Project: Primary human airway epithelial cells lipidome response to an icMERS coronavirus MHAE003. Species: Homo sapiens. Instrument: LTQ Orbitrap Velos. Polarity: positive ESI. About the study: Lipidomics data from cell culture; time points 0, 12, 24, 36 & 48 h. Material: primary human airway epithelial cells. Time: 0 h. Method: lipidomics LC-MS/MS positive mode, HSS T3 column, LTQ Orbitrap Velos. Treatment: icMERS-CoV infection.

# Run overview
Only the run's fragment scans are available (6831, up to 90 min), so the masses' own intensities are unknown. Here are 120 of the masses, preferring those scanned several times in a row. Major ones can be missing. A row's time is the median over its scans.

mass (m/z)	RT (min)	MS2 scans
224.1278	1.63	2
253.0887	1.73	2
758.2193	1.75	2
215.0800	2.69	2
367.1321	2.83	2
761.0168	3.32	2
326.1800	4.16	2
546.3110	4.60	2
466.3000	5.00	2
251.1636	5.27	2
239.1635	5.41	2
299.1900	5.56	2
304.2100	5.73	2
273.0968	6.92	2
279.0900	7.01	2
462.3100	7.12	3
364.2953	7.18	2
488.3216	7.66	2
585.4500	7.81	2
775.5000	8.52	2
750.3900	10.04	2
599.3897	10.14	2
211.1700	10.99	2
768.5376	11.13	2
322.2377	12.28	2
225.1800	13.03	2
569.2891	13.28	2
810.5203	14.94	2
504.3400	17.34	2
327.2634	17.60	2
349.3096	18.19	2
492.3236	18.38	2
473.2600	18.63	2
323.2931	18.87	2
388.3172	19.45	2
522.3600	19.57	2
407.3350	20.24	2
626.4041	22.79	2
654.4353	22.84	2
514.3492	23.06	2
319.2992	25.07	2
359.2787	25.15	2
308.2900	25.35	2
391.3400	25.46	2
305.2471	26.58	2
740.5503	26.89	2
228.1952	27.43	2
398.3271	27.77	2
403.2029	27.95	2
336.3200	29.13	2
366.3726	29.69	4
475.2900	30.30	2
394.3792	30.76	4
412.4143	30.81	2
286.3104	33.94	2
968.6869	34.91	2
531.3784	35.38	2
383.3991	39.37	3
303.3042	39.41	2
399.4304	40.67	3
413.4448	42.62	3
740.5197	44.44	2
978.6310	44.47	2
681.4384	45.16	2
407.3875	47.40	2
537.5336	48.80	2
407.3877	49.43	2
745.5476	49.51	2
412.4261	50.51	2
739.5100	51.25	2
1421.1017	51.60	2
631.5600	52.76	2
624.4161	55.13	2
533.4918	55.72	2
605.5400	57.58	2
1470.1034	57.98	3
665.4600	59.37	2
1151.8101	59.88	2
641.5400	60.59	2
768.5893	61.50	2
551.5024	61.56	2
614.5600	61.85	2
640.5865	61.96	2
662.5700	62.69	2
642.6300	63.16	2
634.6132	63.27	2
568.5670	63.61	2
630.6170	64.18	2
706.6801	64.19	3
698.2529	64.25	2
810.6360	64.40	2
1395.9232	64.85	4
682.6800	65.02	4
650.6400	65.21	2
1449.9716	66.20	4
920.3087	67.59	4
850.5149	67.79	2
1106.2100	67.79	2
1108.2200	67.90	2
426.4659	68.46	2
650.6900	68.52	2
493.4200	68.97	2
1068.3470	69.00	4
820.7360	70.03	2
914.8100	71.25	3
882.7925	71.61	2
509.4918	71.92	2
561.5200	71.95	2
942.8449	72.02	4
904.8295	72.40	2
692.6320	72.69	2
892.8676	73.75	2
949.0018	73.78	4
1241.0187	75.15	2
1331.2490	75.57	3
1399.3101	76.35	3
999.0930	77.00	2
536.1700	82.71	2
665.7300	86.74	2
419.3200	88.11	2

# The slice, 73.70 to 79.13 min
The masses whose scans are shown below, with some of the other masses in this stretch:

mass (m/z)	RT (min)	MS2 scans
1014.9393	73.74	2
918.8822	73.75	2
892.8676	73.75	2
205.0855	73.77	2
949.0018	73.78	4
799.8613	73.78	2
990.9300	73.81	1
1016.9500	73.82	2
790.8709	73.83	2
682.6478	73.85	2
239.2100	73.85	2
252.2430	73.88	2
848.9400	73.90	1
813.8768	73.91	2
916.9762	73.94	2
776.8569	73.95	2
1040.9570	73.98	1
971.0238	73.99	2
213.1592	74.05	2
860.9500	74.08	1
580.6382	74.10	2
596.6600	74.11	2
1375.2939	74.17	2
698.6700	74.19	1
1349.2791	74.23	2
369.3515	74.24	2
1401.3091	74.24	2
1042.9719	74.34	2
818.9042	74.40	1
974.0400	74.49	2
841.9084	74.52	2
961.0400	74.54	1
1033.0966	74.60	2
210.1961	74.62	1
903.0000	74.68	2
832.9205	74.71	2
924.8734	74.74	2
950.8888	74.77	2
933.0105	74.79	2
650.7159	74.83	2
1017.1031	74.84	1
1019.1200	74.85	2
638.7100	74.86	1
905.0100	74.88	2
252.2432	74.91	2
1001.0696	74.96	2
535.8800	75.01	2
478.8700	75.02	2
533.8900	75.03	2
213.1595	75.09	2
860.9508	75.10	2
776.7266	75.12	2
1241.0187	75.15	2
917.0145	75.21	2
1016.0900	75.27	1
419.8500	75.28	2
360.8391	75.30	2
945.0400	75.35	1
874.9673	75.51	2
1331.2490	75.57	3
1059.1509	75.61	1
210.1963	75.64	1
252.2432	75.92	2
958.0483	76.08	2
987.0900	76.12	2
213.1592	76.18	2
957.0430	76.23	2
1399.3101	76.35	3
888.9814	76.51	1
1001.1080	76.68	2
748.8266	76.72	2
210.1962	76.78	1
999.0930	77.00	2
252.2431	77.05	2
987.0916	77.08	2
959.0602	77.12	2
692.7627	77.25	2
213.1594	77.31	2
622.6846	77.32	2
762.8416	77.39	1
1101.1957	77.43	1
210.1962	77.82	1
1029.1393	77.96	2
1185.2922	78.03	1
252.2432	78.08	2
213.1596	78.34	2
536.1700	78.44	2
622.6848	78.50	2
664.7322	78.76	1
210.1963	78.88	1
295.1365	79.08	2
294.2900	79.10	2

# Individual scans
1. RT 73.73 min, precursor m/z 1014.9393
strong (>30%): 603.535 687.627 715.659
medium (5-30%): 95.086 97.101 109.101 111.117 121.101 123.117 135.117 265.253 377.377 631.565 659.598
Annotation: [M+NH4]+ of TG 62:3, C65H120O6 (rule-based lipid annotation).
Peak formulas, by exact mass:
- 95.086 C7H11+
- 97.101 C7H13+
- 109.101 C8H13+
- 111.117 C8H15+
- 121.101 C9H13+
- 123.117 C9H15+
- 135.117 C10H15+
- 265.253 C18H33O+
- 377.377 C26H49O+
- 603.535 C39H71O4+
- 631.565 C41H75O4+
- 659.598 C43H79O4+
- 687.627 C45H83O4+
- 715.659 C47H87O4+

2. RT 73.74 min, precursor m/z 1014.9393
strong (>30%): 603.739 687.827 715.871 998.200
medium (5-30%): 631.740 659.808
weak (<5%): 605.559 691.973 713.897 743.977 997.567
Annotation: Tentative composition C65H124NO6+.

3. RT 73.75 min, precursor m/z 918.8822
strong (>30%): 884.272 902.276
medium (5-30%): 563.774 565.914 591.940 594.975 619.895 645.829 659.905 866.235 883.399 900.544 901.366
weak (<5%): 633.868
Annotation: Tentative composition C59H116NO5+. A better scan would help confirm this.

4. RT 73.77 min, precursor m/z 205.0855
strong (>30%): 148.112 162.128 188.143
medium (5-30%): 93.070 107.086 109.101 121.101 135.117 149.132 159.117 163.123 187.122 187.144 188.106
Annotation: Tentative composition C12H13O3+. The call may need more than this one scan.

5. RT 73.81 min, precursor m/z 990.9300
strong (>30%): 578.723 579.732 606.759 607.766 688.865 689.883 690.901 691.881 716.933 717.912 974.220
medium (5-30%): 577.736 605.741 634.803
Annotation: Tentative composition C63H122NO6+. What was isolated is the M+2 isotope of that ion.

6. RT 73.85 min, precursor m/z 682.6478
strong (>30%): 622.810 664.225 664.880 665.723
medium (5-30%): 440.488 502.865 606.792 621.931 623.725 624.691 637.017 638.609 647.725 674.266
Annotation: Reads as inorganic or metal-containing ion. Estimated probability 0.65.

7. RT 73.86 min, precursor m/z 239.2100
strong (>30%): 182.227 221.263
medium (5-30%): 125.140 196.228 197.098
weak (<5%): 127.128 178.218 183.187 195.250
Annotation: Composition C14H27N2O+; not identified further. A better scan would help confirm this. Much of the strong signal is not assigned to this ion.

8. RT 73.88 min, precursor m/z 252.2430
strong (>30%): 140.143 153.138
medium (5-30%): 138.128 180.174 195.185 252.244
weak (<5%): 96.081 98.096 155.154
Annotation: Ion C15H30N3+, likely [M+H]+ of C15H29N3; structure open. Estimated probability 0.98.
Peak formulas, by exact mass:
- 98.096 C6H12N+
- 138.128 C9H16N+
- 140.143 C9H18N+
- 153.138 C9H17N2+ (C6H13N lost)
- 155.154 C9H19N2+ (C6H11N lost)
- 180.174 C12H22N+ (C3H8N2 lost)
- 195.185 C12H23N2+ (C3H7N lost)
- 252.244 precursor

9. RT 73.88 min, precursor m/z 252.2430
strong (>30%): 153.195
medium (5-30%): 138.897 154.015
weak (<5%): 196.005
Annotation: Composition C15H30N3+; not identified further. A better scan would help confirm this. Much of the strong signal is not assigned to this ion.

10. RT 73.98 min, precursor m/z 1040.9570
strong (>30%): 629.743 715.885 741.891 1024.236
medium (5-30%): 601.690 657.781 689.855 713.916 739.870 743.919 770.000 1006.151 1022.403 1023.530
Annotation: Tentative composition C67H126NO6+.

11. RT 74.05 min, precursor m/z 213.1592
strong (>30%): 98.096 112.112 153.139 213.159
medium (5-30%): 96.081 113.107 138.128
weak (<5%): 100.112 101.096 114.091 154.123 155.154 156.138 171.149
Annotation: Ion C11H21N2O2+, likely [M+H]+ of C11H20N2O2; structure open. Estimated probability 0.90.
Peak formulas, by exact mass:
- 96.081 C6H10N+
- 98.096 C6H12N+
- 112.112 C7H14N+
- 113.107 C6H13N2+
- 114.091 C6H12NO+ (C5H9NO lost)
- 138.128 C9H16N+ (C2H5NO2 lost)
- 153.139 C9H17N2+ (C2H4O2 lost)
- 154.123 C9H16NO+ (C2H5NO lost)
- 213.159 precursor

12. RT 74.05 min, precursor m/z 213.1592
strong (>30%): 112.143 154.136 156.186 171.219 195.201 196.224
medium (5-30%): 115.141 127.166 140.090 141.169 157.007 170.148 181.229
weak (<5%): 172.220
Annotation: Tentative composition C11H21N2O2+. Much of the strong signal is not assigned to this ion.

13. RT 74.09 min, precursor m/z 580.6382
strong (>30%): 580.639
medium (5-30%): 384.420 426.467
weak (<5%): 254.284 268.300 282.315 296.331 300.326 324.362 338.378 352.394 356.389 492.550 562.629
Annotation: Composition C39H82NO+; not identified further. Estimated probability 0.99.
Peak formulas, by exact mass:
- 254.284 C17H36N+
- 268.300 C18H38N+
- 282.315 C19H40N+
- 296.331 C20H42N+
- 300.326 C19H42NO+
- 324.362 C22H46N+
- 338.378 C23H48N+
- 352.394 C24H50N+
- 356.389 C23H50NO+
- 384.420 C25H54NO+
- 426.467 C28H60NO+
- 492.550 C34H70N+ (C5H12O lost)
- 562.629 C39H80N+ (H2O lost)
- 580.639 precursor

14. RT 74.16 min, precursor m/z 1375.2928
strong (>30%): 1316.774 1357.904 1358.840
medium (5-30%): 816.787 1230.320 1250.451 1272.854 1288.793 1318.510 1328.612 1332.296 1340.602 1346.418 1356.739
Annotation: Tentative composition C94H168NO4+. Another ion of the same compound would help confirm this.

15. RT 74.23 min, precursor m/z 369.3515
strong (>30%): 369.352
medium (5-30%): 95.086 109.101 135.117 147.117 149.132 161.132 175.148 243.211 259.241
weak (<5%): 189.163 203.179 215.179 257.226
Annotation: Composition C27H45+; not identified further. Estimated probability 1.00. Likely class: Steroids and steroid derivatives.
Peak formulas, by exact mass:
- 95.086 C7H11+
- 109.101 C8H13+
- 135.117 C10H15+
- 147.117 C11H15+
- 149.132 C11H17+
- 161.132 C12H17+
- 175.148 C13H19+
- 189.163 C14H21+
- 203.179 C15H23+
- 215.179 C16H23+
- 243.211 C18H27+
- 257.226 C19H29+
- 259.241 C19H31+
- 369.352 precursor

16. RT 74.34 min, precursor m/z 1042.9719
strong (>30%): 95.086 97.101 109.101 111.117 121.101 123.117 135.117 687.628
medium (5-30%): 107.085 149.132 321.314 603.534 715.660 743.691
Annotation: Tentative composition C67H128NO6+.
Peak formulas, by exact mass:
- 95.086 C7H11+
- 97.101 C7H13+
- 107.085 C8H11+
- 109.101 C8H13+
- 111.117 C8H15+
- 121.101 C9H13+
- 123.117 C9H15+
- 135.117 C10H15+
- 149.132 C11H17+
- 321.314 C22H41O+
- 603.534 C39H71O4+
- 687.628 C45H83O4+
- 715.660 C47H87O4+
- 743.691 C49H91O4+

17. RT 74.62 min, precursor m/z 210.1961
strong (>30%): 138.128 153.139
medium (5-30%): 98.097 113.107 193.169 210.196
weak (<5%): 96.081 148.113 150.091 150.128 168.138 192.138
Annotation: Ion C12H24N3+, likely [M+H]+ of C12H23N3; structure open. Estimated probability 0.85.
Peak formulas, by exact mass:
- 98.097 C6H12N+
- 113.107 C6H13N2+ (C6H11N lost)
- 138.128 C9H16N+ (C3H8N2 lost)
- 150.128 C10H16N+ (C2H8N2 lost)
- 153.139 C9H17N2+ (C3H7N lost)
- 193.169 C12H21N2+ (NH3 lost)
- 210.196 precursor

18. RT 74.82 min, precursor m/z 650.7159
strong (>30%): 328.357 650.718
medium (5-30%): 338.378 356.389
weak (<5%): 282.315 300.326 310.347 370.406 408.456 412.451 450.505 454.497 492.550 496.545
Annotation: Tentative composition C44H92NO+. Estimated probability 0.68.
Peak formulas, by exact mass:
- 328.357 C21H46NO+
- 338.378 C23H48N+
- 356.389 C23H50NO+
- 412.451 C27H58NO+
- 496.545 C33H70NO+
- 650.718 precursor

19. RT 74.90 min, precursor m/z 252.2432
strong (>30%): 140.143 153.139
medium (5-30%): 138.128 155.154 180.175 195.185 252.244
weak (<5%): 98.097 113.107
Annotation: Ion C15H30N3+, likely [M+H]+ of C15H29N3; structure open. Estimated probability 0.98.
Peak formulas, by exact mass:
- 138.128 C9H16N+
- 140.143 C9H18N+
- 153.139 C9H17N2+ (C6H13N lost)
- 155.154 C9H19N2+ (C6H11N lost)
- 180.175 C12H22N+ (C3H8N2 lost)
- 195.185 C12H23N2+ (C3H7N lost)
- 252.244 precursor

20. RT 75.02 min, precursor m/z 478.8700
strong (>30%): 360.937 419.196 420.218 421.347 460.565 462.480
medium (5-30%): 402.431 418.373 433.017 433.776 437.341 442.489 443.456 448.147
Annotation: Reads as inorganic or metal-containing ion. A better scan would help confirm this. Estimated probability 0.78.

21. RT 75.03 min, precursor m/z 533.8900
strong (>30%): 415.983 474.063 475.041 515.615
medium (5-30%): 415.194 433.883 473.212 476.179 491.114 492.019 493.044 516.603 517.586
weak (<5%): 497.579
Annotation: Reads as inorganic or metal-containing ion. A better scan would help confirm this. Estimated probability 0.78.

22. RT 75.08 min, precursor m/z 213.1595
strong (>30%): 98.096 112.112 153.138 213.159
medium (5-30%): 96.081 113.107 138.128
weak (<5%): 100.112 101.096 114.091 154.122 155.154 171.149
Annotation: Ion C11H21N2O2+, likely [M+H]+ of C11H20N2O2; structure open. Estimated probability 0.90.
Peak formulas, by exact mass:
- 96.081 C6H10N+
- 98.096 C6H12N+
- 112.112 C7H14N+
- 113.107 C6H13N2+
- 138.128 C9H16N+ (C2H5NO2 lost)
- 153.138 C9H17N2+ (C2H4O2 lost)
- 213.159 precursor

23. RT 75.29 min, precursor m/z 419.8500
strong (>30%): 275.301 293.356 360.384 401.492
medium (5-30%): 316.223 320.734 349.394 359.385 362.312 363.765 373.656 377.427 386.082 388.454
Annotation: Reads as inorganic or metal-containing ion. A better scan would help confirm this. Estimated probability 0.78.

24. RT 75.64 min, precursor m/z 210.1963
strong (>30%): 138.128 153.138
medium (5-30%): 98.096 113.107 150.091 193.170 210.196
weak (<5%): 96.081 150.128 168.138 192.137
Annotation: Ion C12H24N3+, likely [M+H]+ of C12H23N3; structure open. Estimated probability 0.85.
Peak formulas, by exact mass:
- 98.096 C6H12N+
- 113.107 C6H13N2+ (C6H11N lost)
- 138.128 C9H16N+ (C3H8N2 lost)
- 150.128 C10H16N+ (C2H8N2 lost)
- 153.138 C9H17N2+ (C3H7N lost)
- 193.170 C12H21N2+ (NH3 lost)
- 210.196 precursor

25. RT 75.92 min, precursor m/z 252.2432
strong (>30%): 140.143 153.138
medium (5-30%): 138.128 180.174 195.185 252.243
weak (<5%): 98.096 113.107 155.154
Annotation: Ion C15H30N3+, likely [M+H]+ of C15H29N3; structure open. Estimated probability 0.98.
Peak formulas, by exact mass:
- 138.128 C9H16N+
- 140.143 C9H18N+
- 153.138 C9H17N2+ (C6H13N lost)
- 155.154 C9H19N2+ (C6H11N lost)
- 180.174 C12H22N+ (C3H8N2 lost)
- 195.185 C12H23N2+ (C3H7N lost)
- 252.243 precursor

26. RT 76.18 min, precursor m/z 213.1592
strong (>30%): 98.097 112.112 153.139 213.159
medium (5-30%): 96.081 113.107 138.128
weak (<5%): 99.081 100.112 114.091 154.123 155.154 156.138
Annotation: Ion C11H21N2O2+, likely [M+H]+ of C11H20N2O2; structure open. Estimated probability 0.90.
Peak formulas, by exact mass:
- 96.081 C6H10N+
- 98.097 C6H12N+
- 112.112 C7H14N+
- 113.107 C6H13N2+
- 138.128 C9H16N+ (C2H5NO2 lost)
- 153.139 C9H17N2+ (C2H4O2 lost)
- 213.159 precursor

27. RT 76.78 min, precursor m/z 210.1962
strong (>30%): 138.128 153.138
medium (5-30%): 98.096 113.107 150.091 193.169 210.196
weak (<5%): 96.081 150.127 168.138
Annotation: Ion C12H24N3+, likely [M+H]+ of C12H23N3; structure open. Estimated probability 0.85.
Peak formulas, by exact mass:
- 96.081 C6H10N+
- 98.096 C6H12N+
- 113.107 C6H13N2+ (C6H11N lost)
- 138.128 C9H16N+ (C3H8N2 lost)
- 150.127 C10H16N+ (C2H8N2 lost)
- 153.138 C9H17N2+ (C3H7N lost)
- 193.169 C12H21N2+ (NH3 lost)
- 210.196 precursor

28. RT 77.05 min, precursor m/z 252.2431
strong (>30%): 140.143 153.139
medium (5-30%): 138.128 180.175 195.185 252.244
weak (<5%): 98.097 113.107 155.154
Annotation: Ion C15H30N3+, likely [M+H]+ of C15H29N3; structure open. Estimated probability 0.98.
Peak formulas, by exact mass:
- 98.097 C6H12N+
- 138.128 C9H16N+
- 140.143 C9H18N+
- 153.139 C9H17N2+ (C6H13N lost)
- 155.154 C9H19N2+ (C6H11N lost)
- 180.175 C12H22N+ (C3H8N2 lost)
- 195.185 C12H23N2+ (C3H7N lost)
- 252.244 precursor

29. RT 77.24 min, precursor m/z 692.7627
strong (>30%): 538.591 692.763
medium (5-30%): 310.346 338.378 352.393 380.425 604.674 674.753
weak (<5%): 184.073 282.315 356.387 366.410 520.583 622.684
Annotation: The ion is best explained as C47H98NO+.
Peak formulas, by exact mass:
- 282.315 C19H40N+
- 310.346 C21H44N+
- 338.378 C23H48N+
- 352.393 C24H50N+
- 356.387 C23H50NO+
- 380.425 C26H54N+
- 538.591 C36H76NO+
- 604.674 C42H86N+ (C5H12O lost)
- 674.753 C47H96N+ (H2O lost)
- 692.763 precursor

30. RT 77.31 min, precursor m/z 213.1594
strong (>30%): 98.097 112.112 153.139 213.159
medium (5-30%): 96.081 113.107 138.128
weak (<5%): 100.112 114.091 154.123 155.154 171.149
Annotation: Composition C11H21N2O2+; not identified further. Estimated probability 0.99.
Peak formulas, by exact mass:
- 96.081 C6H10N+
- 98.097 C6H12N+
- 112.112 C7H14N+
- 113.107 C6H13N2+
- 138.128 C9H16N+ (C2H5NO2 lost)
- 153.139 C9H17N2+ (C2H4O2 lost)
- 213.159 precursor

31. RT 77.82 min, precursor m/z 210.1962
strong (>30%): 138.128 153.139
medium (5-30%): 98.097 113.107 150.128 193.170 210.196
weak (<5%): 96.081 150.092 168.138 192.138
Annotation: Ion C12H24N3+, likely [M+H]+ of C12H23N3; structure open. Estimated probability 0.85.
Peak formulas, by exact mass:
- 96.081 C6H10N+
- 98.097 C6H12N+
- 113.107 C6H13N2+ (C6H11N lost)
- 138.128 C9H16N+ (C3H8N2 lost)
- 150.128 C10H16N+ (C2H8N2 lost)
- 153.139 C9H17N2+ (C3H7N lost)
- 193.170 C12H21N2+ (NH3 lost)
- 210.196 precursor

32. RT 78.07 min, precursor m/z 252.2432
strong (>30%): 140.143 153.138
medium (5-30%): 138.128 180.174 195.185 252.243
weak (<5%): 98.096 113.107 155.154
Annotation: Ion C15H30N3+, likely [M+H]+ of C15H29N3; structure open. Estimated probability 0.98.
Peak formulas, by exact mass:
- 98.096 C6H12N+
- 138.128 C9H16N+
- 140.143 C9H18N+
- 153.138 C9H17N2+ (C6H13N lost)
- 155.154 C9H19N2+ (C6H11N lost)
- 180.174 C12H22N+ (C3H8N2 lost)
- 195.185 C12H23N2+ (C3H7N lost)
- 252.243 precursor

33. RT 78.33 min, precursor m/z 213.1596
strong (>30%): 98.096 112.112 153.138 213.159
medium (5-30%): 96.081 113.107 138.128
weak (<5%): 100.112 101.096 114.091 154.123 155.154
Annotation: Ion C11H21N2O2+, likely [M+H]+ of C11H20N2O2; structure open. Estimated probability 0.90.
Peak formulas, by exact mass:
- 96.081 C6H10N+
- 98.096 C6H12N+
- 112.112 C7H14N+
- 113.107 C6H13N2+
- 138.128 C9H16N+ (C2H5NO2 lost)
- 153.138 C9H17N2+ (C2H4O2 lost)
- 213.159 precursor

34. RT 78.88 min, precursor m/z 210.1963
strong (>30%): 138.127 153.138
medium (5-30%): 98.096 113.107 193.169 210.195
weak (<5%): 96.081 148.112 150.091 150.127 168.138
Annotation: Ion C12H24N3+, likely [M+H]+ of C12H23N3; structure open. Estimated probability 0.85.
Peak formulas, by exact mass:
- 96.081 C6H10N+
- 98.096 C6H12N+
- 113.107 C6H13N2+ (C6H11N lost)
- 138.127 C9H16N+ (C3H8N2 lost)
- 150.127 C10H16N+ (C2H8N2 lost)
- 153.138 C9H17N2+ (C3H7N lost)
- 193.169 C12H21N2+ (NH3 lost)
- 210.195 precursor

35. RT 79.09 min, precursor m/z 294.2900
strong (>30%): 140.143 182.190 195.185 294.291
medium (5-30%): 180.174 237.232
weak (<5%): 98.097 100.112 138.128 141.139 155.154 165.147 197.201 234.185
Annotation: Ion C18H36N3+, likely [M+H]+ of C18H35N3; structure open. Estimated probability 0.87.
Peak formulas, by exact mass:
- 140.143 C9H18N+
- 180.174 C12H22N+
- 182.190 C12H24N+
- 195.185 C12H23N2+ (C6H13N lost)
- 197.201 C12H25N2+ (C6H11N lost)
- 237.232 C15H29N2+ (C3H7N lost)
- 294.291 precursor

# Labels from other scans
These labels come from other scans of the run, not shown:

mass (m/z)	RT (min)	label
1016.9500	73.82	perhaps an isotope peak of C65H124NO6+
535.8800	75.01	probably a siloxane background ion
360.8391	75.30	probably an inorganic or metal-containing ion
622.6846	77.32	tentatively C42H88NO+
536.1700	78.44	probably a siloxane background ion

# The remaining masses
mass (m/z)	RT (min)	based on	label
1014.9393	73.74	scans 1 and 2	TG 62:3, C65H120O6 [M+NH4]+
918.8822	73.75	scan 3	tentatively C59H116NO5+
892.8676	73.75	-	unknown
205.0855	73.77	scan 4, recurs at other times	tentatively C12H13O3+ (perhaps background, or a peak's tail)
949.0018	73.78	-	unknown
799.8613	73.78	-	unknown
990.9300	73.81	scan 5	perhaps an isotope peak of C63H122NO6+
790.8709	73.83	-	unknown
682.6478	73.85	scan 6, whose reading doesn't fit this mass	unknown
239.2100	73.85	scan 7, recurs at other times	probably C14H27N2O+ (the spectrum may be mixed) (perhaps background, or a peak's tail)
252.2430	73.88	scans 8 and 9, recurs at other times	probably C15H29N3 [M+H]+ (perhaps background, or a peak's tail)
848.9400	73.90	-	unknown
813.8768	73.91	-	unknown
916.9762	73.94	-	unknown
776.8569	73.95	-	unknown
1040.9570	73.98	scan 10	tentatively C67H126NO6+
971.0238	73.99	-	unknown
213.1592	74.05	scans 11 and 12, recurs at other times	probably C11H20N2O2 [M+H]+ (perhaps background, or a peak's tail)
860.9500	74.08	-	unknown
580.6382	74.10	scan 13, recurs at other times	C39H82NO+ (perhaps background, or a peak's tail)
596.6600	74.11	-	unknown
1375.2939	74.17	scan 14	tentatively C94H168NO4+
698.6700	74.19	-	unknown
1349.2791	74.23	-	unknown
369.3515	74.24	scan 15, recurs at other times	C27H45+ (perhaps background, or a peak's tail)
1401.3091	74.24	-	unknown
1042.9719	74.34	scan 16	tentatively C67H128NO6+
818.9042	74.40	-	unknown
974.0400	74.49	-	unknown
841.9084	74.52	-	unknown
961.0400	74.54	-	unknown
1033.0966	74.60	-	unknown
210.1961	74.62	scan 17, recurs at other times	probably C12H23N3 [M+H]+ (perhaps background, or a peak's tail)
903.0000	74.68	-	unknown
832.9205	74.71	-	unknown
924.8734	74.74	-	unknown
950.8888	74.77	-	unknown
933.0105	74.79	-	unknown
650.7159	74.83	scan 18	tentatively C44H92NO+
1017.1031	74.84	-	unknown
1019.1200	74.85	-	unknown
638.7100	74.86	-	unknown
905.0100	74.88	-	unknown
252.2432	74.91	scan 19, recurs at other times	probably C15H29N3 [M+H]+ (perhaps background, or a peak's tail)
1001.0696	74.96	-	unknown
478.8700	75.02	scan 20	probably an inorganic or metal-containing ion
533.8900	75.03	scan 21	probably an inorganic or metal-containing ion
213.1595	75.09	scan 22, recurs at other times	probably C11H20N2O2 [M+H]+ (perhaps background, or a peak's tail)
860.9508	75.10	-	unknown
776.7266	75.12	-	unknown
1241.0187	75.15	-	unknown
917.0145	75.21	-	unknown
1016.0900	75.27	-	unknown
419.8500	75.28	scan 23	probably an inorganic or metal-containing ion
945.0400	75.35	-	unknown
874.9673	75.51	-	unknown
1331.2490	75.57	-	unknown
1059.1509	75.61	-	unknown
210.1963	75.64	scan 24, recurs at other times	probably C12H23N3 [M+H]+ (perhaps background, or a peak's tail)
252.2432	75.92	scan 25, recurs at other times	probably C15H29N3 [M+H]+ (perhaps background, or a peak's tail)
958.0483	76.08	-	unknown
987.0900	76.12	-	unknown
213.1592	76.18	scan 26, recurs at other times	probably C11H20N2O2 [M+H]+ (perhaps background, or a peak's tail)
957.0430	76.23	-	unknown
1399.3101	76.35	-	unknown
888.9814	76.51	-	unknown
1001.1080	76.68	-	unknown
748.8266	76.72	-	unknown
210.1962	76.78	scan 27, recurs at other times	probably C12H23N3 [M+H]+ (perhaps background, or a peak's tail)
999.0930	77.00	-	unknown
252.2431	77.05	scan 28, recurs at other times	probably C15H29N3 [M+H]+ (perhaps background, or a peak's tail)
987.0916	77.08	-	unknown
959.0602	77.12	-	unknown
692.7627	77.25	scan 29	C47H98NO+
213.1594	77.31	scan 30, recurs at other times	C11H21N2O2+ (perhaps background, or a peak's tail)
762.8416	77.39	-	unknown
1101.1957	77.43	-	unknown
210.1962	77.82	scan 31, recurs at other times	probably C12H23N3 [M+H]+ (perhaps background, or a peak's tail)
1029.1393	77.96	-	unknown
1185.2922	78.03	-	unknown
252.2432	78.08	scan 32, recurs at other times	probably C15H29N3 [M+H]+ (perhaps background, or a peak's tail)
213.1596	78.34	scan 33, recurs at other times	probably C11H20N2O2 [M+H]+ (perhaps background, or a peak's tail)
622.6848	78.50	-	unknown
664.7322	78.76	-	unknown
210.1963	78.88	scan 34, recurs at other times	probably C12H23N3 [M+H]+ (perhaps background, or a peak's tail)
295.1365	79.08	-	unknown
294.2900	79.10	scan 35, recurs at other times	probably C18H35N3 [M+H]+ (perhaps background, or a peak's tail)